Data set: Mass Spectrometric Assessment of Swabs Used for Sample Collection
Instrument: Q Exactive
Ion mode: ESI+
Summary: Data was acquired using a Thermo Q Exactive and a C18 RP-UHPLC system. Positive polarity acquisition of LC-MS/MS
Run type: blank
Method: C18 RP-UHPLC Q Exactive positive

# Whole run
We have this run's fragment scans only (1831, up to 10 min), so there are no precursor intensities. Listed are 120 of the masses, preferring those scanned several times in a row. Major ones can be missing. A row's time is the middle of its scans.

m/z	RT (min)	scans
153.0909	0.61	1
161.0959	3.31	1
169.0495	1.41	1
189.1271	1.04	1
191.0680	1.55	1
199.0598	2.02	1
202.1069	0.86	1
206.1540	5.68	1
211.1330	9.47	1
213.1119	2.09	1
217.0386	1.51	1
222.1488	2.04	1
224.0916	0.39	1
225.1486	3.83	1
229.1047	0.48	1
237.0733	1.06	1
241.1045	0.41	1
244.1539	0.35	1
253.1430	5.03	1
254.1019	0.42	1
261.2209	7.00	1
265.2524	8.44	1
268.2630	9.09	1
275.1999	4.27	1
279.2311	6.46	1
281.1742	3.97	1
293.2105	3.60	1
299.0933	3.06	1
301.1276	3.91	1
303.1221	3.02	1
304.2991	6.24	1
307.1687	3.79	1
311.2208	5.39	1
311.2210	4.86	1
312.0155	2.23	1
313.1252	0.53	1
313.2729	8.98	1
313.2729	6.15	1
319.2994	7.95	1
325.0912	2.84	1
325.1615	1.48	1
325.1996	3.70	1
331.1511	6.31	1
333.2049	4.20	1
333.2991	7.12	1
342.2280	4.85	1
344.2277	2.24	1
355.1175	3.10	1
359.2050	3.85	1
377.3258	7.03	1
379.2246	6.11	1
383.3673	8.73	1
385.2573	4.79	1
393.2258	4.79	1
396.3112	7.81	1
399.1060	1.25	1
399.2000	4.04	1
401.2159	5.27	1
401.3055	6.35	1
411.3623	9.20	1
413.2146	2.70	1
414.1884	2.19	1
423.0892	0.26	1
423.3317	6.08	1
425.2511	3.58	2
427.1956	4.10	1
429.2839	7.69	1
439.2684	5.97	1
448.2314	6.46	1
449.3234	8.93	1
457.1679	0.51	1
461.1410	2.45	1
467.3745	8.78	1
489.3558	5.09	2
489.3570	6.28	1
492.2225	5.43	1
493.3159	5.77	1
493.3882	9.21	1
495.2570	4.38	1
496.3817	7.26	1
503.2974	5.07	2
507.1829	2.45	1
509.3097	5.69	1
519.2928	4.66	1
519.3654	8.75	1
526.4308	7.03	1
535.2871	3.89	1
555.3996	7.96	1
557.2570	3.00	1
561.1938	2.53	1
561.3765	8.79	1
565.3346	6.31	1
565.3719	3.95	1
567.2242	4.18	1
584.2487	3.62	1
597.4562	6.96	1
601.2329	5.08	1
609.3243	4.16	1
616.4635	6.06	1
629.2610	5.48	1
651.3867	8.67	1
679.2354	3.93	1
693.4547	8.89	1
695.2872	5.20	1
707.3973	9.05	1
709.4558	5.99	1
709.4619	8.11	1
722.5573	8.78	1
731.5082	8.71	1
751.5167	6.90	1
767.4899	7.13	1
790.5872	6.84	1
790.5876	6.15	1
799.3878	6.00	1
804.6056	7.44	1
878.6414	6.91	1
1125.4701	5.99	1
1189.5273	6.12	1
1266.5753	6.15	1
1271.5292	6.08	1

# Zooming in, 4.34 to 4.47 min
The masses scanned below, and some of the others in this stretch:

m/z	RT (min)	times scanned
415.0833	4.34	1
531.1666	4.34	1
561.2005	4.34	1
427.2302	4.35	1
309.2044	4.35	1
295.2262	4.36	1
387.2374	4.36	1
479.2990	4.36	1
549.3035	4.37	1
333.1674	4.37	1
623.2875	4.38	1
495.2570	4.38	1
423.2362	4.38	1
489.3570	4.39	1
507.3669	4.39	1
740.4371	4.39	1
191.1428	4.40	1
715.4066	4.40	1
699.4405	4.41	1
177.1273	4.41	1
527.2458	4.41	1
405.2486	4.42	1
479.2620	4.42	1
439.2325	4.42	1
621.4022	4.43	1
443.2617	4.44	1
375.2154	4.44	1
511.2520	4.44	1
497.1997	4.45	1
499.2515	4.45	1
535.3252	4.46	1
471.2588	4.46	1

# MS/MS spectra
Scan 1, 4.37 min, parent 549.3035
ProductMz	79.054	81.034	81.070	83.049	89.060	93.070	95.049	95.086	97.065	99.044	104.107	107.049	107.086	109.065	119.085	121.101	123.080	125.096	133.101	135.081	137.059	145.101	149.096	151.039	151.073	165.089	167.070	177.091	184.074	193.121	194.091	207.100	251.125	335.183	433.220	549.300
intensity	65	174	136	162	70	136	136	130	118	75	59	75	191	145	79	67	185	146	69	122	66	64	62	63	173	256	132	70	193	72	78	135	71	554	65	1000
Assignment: By mass alone: 149.096 C10H13O+, 145.101 C11H13+, 135.081 C9H11O+, 119.085 C9H11+, 107.086 C8H11+, 107.049 C7H7O+, 104.107 C5H14NO+, 99.044 C5H7O2+, 97.065 C6H9O+, 95.086 C7H11+, 95.049 C6H7O+, 93.070 C7H9+, 89.060 C4H9O2+, 83.049 C5H7O+, 81.070 C6H9+, 81.034 C5H5O+, 79.054 C6H7+. No formula scored well. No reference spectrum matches.

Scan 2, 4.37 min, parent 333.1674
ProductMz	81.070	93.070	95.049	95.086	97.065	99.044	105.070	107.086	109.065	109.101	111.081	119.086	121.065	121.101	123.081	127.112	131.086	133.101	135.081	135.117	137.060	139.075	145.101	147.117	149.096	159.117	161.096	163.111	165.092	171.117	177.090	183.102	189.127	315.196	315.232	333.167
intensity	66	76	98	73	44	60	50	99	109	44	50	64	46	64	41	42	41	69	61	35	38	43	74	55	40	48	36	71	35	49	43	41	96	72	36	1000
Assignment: Best ion formula, uncertain: C17H26NaO5+. (p = 0.56).
Fragment ions:
333.167 C17H26NaO5+ (precursor)
189.127 C13H17O+ (loss of C4H9NaO4)
183.102 C10H15O3+ (loss of C7H11NaO2)
177.090 C9H14NaO2+ (loss of C8H12O3)
171.117 C13H15+
165.092 C10H13O2+ (loss of C7H13NaO3)
163.111 C11H15O+ (loss of C6H11NaO4)
161.096 C11H13O+ (loss of C6H13NaO4)
159.117 C12H15+ (loss of C5H11NaO5)
149.096 C10H13O+ (loss of C7H13NaO4)
147.117 C11H15+ (loss of C6H11NaO5)
145.101 C11H13+ (loss of C6H13NaO5)
139.075 C8H11O2+ (loss of C9H15NaO3)
137.060 C8H9O2+ (loss of C9H17NaO3)
135.117 C10H15+ (loss of C7H11NaO5)
135.081 C9H11O+ (loss of C8H15NaO4)
131.086 C10H11+
127.112 C8H15O+
121.065 C8H9O+
119.086 C9H11+
111.081 C7H11O+
109.101 C8H13+
109.065 C7H9O+
107.086 C8H11+
105.070 C8H9+
99.044 C5H7O2+
97.065 C6H9O+
95.086 C7H11+
95.049 C6H7O+
93.070 C7H9+
81.070 C6H9+

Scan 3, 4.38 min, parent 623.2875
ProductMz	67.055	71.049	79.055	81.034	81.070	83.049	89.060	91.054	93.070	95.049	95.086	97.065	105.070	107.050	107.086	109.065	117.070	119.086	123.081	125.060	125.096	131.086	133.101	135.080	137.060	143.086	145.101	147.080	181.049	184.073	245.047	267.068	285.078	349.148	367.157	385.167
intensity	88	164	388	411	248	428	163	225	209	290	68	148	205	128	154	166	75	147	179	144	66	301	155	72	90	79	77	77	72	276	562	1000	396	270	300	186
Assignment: Ranked ion formulas (unconfirmed): C32H47O10S+, score 0.53. If right, neutral C32H46O10S, [M+H]+. Under C32H47O10S+: fragment formulas: 385.167 C19H29O6S+, 367.157 C19H27O5S+, 349.148 C19H25O4S+, 285.078 C13H17O5S+, 267.068 C13H15O4S+, 245.047 C10H13O5S+, 181.049 C9H9O4+, 147.080 C10H11O+, 145.101 C11H13+, 143.086 C11H11+, 137.060 C8H9O2+, 135.080 C9H11O+, 131.086 C10H11+, 125.060 C7H9O2+, 119.086 C9H11+, 117.070 C9H9+, 109.065 C7H9O+, 107.086 C8H11+, 107.050 C7H7O+, 105.070 C8H9+, 97.065 C6H9O+, 95.086 C7H11+, 95.049 C6H7O+, 93.070 C7H9+, 91.054 C7H7+, 89.060 C4H9O2+, 83.049 C5H7O+, 81.070 C6H9+, 81.034 C5H5O+, 79.055 C6H7+, 71.049 C4H7O+, 67.055 C5H7+. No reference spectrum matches.

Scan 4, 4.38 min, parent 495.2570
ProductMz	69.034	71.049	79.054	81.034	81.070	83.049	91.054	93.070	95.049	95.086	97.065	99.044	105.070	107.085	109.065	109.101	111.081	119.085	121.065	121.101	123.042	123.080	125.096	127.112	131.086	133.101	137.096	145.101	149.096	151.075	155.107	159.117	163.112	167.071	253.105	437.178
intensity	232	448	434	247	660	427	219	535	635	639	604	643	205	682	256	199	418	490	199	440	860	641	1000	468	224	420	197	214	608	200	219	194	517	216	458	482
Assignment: By mass alone: 167.071 C9H11O3+, 163.112 C11H15O+, 159.117 C12H15+, 155.107 C9H15O2+, 145.101 C11H13+, 137.096 C9H13O+, 131.086 C10H11+, 127.112 C8H15O+, 119.085 C9H11+, 111.081 C7H11O+, 109.101 C8H13+, 109.065 C7H9O+, 107.085 C8H11+, 105.070 C8H9+, 99.044 C5H7O2+, 97.065 C6H9O+, 95.086 C7H11+, 95.049 C6H7O+, 93.070 C7H9+, 91.054 C7H7+, 83.049 C5H7O+, 81.070 C6H9+, 81.034 C5H5O+, 79.054 C6H7+, 71.049 C4H7O+, 69.034 C4H5O+. Possible markers: 91.054 (benzyl or tropylium). Ranked ion formulas (unconfirmed): C24H40NaO9+, score 0.13. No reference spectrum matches.

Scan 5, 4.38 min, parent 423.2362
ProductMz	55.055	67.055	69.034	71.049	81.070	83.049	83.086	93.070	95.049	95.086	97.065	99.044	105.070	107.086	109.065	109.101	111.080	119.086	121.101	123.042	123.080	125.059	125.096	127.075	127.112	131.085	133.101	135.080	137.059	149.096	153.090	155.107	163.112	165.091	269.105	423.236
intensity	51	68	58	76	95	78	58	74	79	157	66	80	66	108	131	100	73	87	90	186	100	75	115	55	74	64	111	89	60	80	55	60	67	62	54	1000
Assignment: Best ion formula, uncertain: C21H36NaO7+. Another ion of the same compound would help confirm this. (p = 0.63).
Fragment ions:
423.236 C21H36NaO7+ (precursor)
165.091 C10H13O2+
163.112 C11H15O+
155.107 C9H15O2+
153.090 C9H13O2+
149.096 C10H13O+
137.059 C8H9O2+
135.080 C9H11O+
131.085 C10H11+
127.112 C8H15O+
127.075 C7H11O2+
125.059 C7H9O2+
123.042 C5H8NaO2+
119.086 C9H11+
111.080 C7H11O+
109.101 C8H13+
109.065 C7H9O+
107.086 C8H11+
105.070 C8H9+
99.044 C5H7O2+
97.065 C6H9O+
95.086 C7H11+
95.049 C6H7O+
93.070 C7H9+
83.086 C6H11+
83.049 C5H7O+
81.070 C6H9+
71.049 C4H7O+
69.034 C4H5O+
67.055 C5H7+
55.055 C4H7+

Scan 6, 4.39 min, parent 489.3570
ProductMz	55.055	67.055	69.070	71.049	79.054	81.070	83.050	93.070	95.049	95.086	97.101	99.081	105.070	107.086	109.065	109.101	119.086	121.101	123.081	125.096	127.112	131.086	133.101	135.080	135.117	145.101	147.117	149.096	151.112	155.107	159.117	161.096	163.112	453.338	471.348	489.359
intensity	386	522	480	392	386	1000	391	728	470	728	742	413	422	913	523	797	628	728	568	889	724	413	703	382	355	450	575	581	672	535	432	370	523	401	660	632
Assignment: Ion formula C30H49O5+; adduct and structure open. This scan alone may not settle the call. (p = 0.98).
Fragment ions:
489.359 C30H49O5+ (precursor)
471.348 C30H47O4+ (loss of H2O)
453.338 C30H45O3+ (loss of 2 H2O)
163.112 C11H15O+
161.096 C11H13O+
159.117 C12H15+
155.107 C9H15O2+
151.112 C10H15O+
149.096 C10H13O+
147.117 C11H15+
145.101 C11H13+
135.117 C10H15+
135.080 C9H11O+
131.086 C10H11+
127.112 C8H15O+
119.086 C9H11+
109.101 C8H13+
109.065 C7H9O+
107.086 C8H11+
105.070 C8H9+
99.081 C6H11O+
97.101 C7H13+
95.086 C7H11+
95.049 C6H7O+
93.070 C7H9+
83.050 C5H7O+
81.070 C6H9+
79.054 C6H7+
71.049 C4H7O+
69.070 C5H9+
67.055 C5H7+
55.055 C4H7+

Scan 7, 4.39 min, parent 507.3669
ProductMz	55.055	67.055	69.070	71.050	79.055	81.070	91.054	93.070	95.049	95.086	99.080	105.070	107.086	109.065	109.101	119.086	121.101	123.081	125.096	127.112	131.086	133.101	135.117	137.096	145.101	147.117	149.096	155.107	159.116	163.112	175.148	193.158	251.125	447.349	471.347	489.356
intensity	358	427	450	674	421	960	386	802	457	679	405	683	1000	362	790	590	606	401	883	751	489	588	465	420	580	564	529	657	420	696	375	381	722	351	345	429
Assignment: C30H51O6+; most likely C30H50O6 as [M+H]+. No structure assigned. (p = 0.76).
Fragment ions:
489.356 C30H49O5+ (loss of H2O)
471.347 C30H47O4+ (loss of 2 H2O)
447.349 C28H47O4+ (loss of C2H4O2)
193.158 C13H21O+
175.148 C13H19+
163.112 C11H15O+
159.116 C12H15+
155.107 C9H15O2+
149.096 C10H13O+
147.117 C11H15+
145.101 C11H13+
137.096 C9H13O+
135.117 C10H15+
131.086 C10H11+
127.112 C8H15O+
119.086 C9H11+
109.101 C8H13+
109.065 C7H9O+
107.086 C8H11+
105.070 C8H9+
99.080 C6H11O+
95.086 C7H11+
95.049 C6H7O+
93.070 C7H9+
91.054 C7H7+
81.070 C6H9+
79.055 C6H7+
71.050 C4H7O+
69.070 C5H9+
67.055 C5H7+
55.055 C4H7+
Possible structures for C30H50O6 [M+H]+ (probability):
C=C(C)C1CCC(C)(C2CCC3(C)OC(C(=C)CCC(O)C4(C)CCC(C(C)(C)O)O4)CCC3O2)O1: 0.07
C=C(C)C1CCC(C)(C2CCC3(C)OC(C(C)=CCC4OC(C(C)(C)O)CCC4(C)O)CCC3O2)O1: 0.04
none of these: 0.89

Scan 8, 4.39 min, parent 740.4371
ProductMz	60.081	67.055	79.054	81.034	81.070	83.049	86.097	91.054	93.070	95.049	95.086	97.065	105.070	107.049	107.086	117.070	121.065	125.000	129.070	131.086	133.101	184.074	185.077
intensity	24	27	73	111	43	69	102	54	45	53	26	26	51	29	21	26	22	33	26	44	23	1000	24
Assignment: By mass alone: 105.070 C8H9+, 95.049 C6H7O+, 91.054 C7H7+, 86.097 C5H12N+, 83.049 C5H7O+, 81.034 C5H5O+, 79.054 C6H7+. Ranked ion formulas (unconfirmed): C42H62NO10+, score 0.34. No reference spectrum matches.

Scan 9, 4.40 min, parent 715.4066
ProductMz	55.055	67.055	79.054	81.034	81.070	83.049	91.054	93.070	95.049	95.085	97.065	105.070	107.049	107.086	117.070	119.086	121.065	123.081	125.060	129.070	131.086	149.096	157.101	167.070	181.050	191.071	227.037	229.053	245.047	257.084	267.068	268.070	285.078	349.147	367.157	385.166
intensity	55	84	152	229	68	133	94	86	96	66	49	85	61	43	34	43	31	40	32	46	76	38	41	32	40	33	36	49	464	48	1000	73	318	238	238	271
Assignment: By mass alone: 131.086 C10H11+, 107.049 C7H7O+, 105.070 C8H9+, 95.085 C7H11+, 95.049 C6H7O+, 93.070 C7H9+, 91.054 C7H7+, 83.049 C5H7O+, 81.070 C6H9+, 81.034 C5H5O+, 79.054 C6H7+, 67.055 C5H7+, 55.055 C4H7+. No formula scored well. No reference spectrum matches.

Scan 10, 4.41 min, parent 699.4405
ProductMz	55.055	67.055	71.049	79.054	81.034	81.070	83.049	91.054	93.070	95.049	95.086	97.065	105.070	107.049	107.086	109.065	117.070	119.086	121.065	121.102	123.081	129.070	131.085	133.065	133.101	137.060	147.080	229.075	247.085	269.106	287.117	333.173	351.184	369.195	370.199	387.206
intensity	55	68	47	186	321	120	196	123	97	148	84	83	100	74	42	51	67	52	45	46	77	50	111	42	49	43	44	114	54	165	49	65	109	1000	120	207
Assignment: By mass alone: 131.085 C10H11+, 129.070 C10H9+, 119.086 C9H11+, 117.070 C9H9+, 109.065 C7H9O+, 107.049 C7H7O+, 105.070 C8H9+, 97.065 C6H9O+, 95.086 C7H11+, 95.049 C6H7O+, 93.070 C7H9+, 91.054 C7H7+, 83.049 C5H7O+, 81.070 C6H9+, 81.034 C5H5O+, 79.054 C6H7+, 67.055 C5H7+, 55.055 C4H7+. No formula scored well. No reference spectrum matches.

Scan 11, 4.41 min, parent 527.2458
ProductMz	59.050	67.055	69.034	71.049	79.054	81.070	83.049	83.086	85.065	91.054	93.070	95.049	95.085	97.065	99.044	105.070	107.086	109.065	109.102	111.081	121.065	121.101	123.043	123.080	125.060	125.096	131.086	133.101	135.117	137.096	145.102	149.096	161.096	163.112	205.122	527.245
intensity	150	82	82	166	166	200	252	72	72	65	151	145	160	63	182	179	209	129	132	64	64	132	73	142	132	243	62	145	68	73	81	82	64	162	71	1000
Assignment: Best ion formula, uncertain: C24H40NaO11+. Another ion of the same compound would help confirm this. (p = 0.75).
Fragment ions:
527.245 C24H40NaO11+ (precursor)
205.122 C13H17O2+
163.112 C11H15O+
161.096 C11H13O+
149.096 C10H13O+
145.102 C11H13+
137.096 C9H13O+
135.117 C10H15+
131.086 C10H11+
125.060 C7H9O2+
123.043 C5H8NaO2+
121.065 C8H9O+
111.081 C7H11O+
109.102 C8H13+
109.065 C7H9O+
107.086 C8H11+
105.070 C8H9+
99.044 C5H7O2+
97.065 C6H9O+
95.085 C7H11+
95.049 C6H7O+
93.070 C7H9+
91.054 C7H7+
85.065 C5H9O+
83.086 C6H11+
83.049 C5H7O+
81.070 C6H9+
79.054 C6H7+
71.049 C4H7O+
69.034 C4H5O+
67.055 C5H7+
59.050 C3H7O+

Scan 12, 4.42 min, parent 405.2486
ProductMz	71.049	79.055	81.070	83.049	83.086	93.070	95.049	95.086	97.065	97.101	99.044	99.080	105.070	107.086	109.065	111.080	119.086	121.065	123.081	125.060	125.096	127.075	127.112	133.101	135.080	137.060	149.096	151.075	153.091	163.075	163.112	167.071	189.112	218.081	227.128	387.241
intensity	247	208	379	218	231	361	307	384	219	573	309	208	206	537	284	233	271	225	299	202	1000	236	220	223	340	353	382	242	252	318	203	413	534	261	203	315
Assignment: Best ion formula, uncertain: C20H37O8+.
Fragment ions:
227.128 C12H19O4+ (loss of C8H18O4)
189.112 C9H17O4+
167.071 C9H11O3+
163.112 C11H15O+
163.075 C10H11O2+
153.091 C9H13O2+
151.075 C9H11O2+
149.096 C10H13O+
137.060 C8H9O2+
135.080 C9H11O+
127.112 C8H15O+
127.075 C7H11O2+
125.060 C7H9O2+
121.065 C8H9O+
119.086 C9H11+
111.080 C7H11O+
109.065 C7H9O+
107.086 C8H11+
105.070 C8H9+
99.080 C6H11O+
99.044 C5H7O2+
97.101 C7H13+
97.065 C6H9O+
95.086 C7H11+
95.049 C6H7O+
93.070 C7H9+
83.086 C6H11+
83.049 C5H7O+
81.070 C6H9+
79.055 C6H7+
71.049 C4H7O+

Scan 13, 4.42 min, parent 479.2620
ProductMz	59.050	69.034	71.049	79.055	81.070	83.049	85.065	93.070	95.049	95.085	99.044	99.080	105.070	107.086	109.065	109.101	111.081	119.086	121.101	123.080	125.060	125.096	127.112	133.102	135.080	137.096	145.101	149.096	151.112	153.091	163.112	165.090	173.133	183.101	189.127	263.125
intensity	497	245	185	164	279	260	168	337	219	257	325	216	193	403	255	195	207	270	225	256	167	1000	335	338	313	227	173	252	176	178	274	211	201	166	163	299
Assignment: By mass alone: 173.133 C13H17+, 163.112 C11H15O+, 151.112 C10H15O+, 149.096 C10H13O+, 145.101 C11H13+, 137.096 C9H13O+, 127.112 C8H15O+, 125.060 C7H9O2+, 119.086 C9H11+, 111.081 C7H11O+, 109.101 C8H13+, 109.065 C7H9O+, 107.086 C8H11+, 105.070 C8H9+, 99.080 C6H11O+, 99.044 C5H7O2+, 95.085 C7H11+, 95.049 C6H7O+, 93.070 C7H9+, 85.065 C5H9O+, 83.049 C5H7O+, 81.070 C6H9+, 79.055 C6H7+, 71.049 C4H7O+, 69.034 C4H5O+, 59.050 C3H7O+. Ranked ion formulas (unconfirmed): C26H39O8+, score 0.19; C24H40NaO8+, score 0.13. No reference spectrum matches.

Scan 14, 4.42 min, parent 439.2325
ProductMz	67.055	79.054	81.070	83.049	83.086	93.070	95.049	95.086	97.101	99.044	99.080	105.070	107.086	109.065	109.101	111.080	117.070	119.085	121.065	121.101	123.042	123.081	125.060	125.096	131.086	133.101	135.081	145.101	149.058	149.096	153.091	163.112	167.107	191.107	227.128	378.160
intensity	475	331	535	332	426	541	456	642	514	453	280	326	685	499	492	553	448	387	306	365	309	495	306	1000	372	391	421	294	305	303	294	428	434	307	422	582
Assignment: Ranked ion formulas (unconfirmed): C23H35O8+, score 0.85. Under C23H35O8+: peaks explained: 227.128 C12H19O4+, 191.107 C12H15O2+, 167.107 C10H15O2+, 163.112 C11H15O+, 153.091 C9H13O2+, 149.096 C10H13O+, 145.101 C11H13+, 135.081 C9H11O+, 131.086 C10H11+, 125.060 C7H9O2+, 121.065 C8H9O+, 119.085 C9H11+, 117.070 C9H9+, 111.080 C7H11O+, 109.101 C8H13+, 109.065 C7H9O+, 107.086 C8H11+, 105.070 C8H9+, 99.080 C6H11O+, 99.044 C5H7O2+, 97.101 C7H13+, 95.086 C7H11+, 95.049 C6H7O+, 93.070 C7H9+, 83.086 C6H11+, 83.049 C5H7O+, 81.070 C6H9+, 79.054 C6H7+, 67.055 C5H7+. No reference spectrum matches.

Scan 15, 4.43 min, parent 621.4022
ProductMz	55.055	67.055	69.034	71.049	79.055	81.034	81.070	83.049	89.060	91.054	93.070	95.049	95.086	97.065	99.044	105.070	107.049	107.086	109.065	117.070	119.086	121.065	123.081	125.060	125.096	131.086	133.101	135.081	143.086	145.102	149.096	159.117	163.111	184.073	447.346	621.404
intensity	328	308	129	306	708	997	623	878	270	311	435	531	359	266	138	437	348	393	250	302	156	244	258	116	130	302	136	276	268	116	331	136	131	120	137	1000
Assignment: By mass alone: 159.117 C12H15+, 149.096 C10H13O+, 145.102 C11H13+, 143.086 C11H11+, 135.081 C9H11O+, 131.086 C10H11+, 125.060 C7H9O2+, 121.065 C8H9O+, 119.086 C9H11+, 117.070 C9H9+, 109.065 C7H9O+, 107.086 C8H11+, 107.049 C7H7O+, 105.070 C8H9+, 99.044 C5H7O2+, 97.065 C6H9O+, 95.086 C7H11+, 95.049 C6H7O+, 93.070 C7H9+, 91.054 C7H7+, 89.060 C4H9O2+, 83.049 C5H7O+, 81.070 C6H9+, 81.034 C5H5O+, 79.055 C6H7+, 71.049 C4H7O+, 69.034 C4H5O+, 67.055 C5H7+, 55.055 C4H7+. Possible markers: 91.054 (benzyl or tropylium), 89.060 (polyethylene glycol unit). Ranked ion formulas (unconfirmed): C34H58N2O6P+, score 0.13. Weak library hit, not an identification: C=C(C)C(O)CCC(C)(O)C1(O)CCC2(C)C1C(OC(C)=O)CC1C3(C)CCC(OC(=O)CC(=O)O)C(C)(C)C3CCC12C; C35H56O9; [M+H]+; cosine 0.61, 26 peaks.

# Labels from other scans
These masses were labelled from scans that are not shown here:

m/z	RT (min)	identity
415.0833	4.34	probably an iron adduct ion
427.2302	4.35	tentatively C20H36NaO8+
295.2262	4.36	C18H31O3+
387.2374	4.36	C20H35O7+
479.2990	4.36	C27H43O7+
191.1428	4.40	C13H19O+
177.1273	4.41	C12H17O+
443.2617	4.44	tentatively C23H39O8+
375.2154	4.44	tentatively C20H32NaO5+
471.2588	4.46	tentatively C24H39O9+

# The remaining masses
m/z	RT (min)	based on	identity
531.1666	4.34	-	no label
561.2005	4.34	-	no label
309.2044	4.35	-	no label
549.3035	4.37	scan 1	no label
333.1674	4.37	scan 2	tentatively C17H26NaO5+
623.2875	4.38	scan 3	no label
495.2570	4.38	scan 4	no label
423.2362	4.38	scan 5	tentatively C21H36NaO7+
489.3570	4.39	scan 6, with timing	probably [M+H-H2O]+ of the molecule that gives 507.3669 (C30H50O6)
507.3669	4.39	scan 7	probably C30H50O6 [M+H]+
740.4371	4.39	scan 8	no label
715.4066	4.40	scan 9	no label
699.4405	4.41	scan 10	no label
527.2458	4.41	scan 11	tentatively C24H40NaO11+
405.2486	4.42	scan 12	tentatively C20H37O8+
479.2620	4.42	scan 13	no label
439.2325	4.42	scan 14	no label
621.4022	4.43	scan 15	no label
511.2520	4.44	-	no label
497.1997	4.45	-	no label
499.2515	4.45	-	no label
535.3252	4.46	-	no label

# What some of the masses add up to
- At 4.39 min, 2 masses probably come from one molecule, C30H50O6: 507.3669 [M+H]+ and 489.3570 [M+H-H2O]+.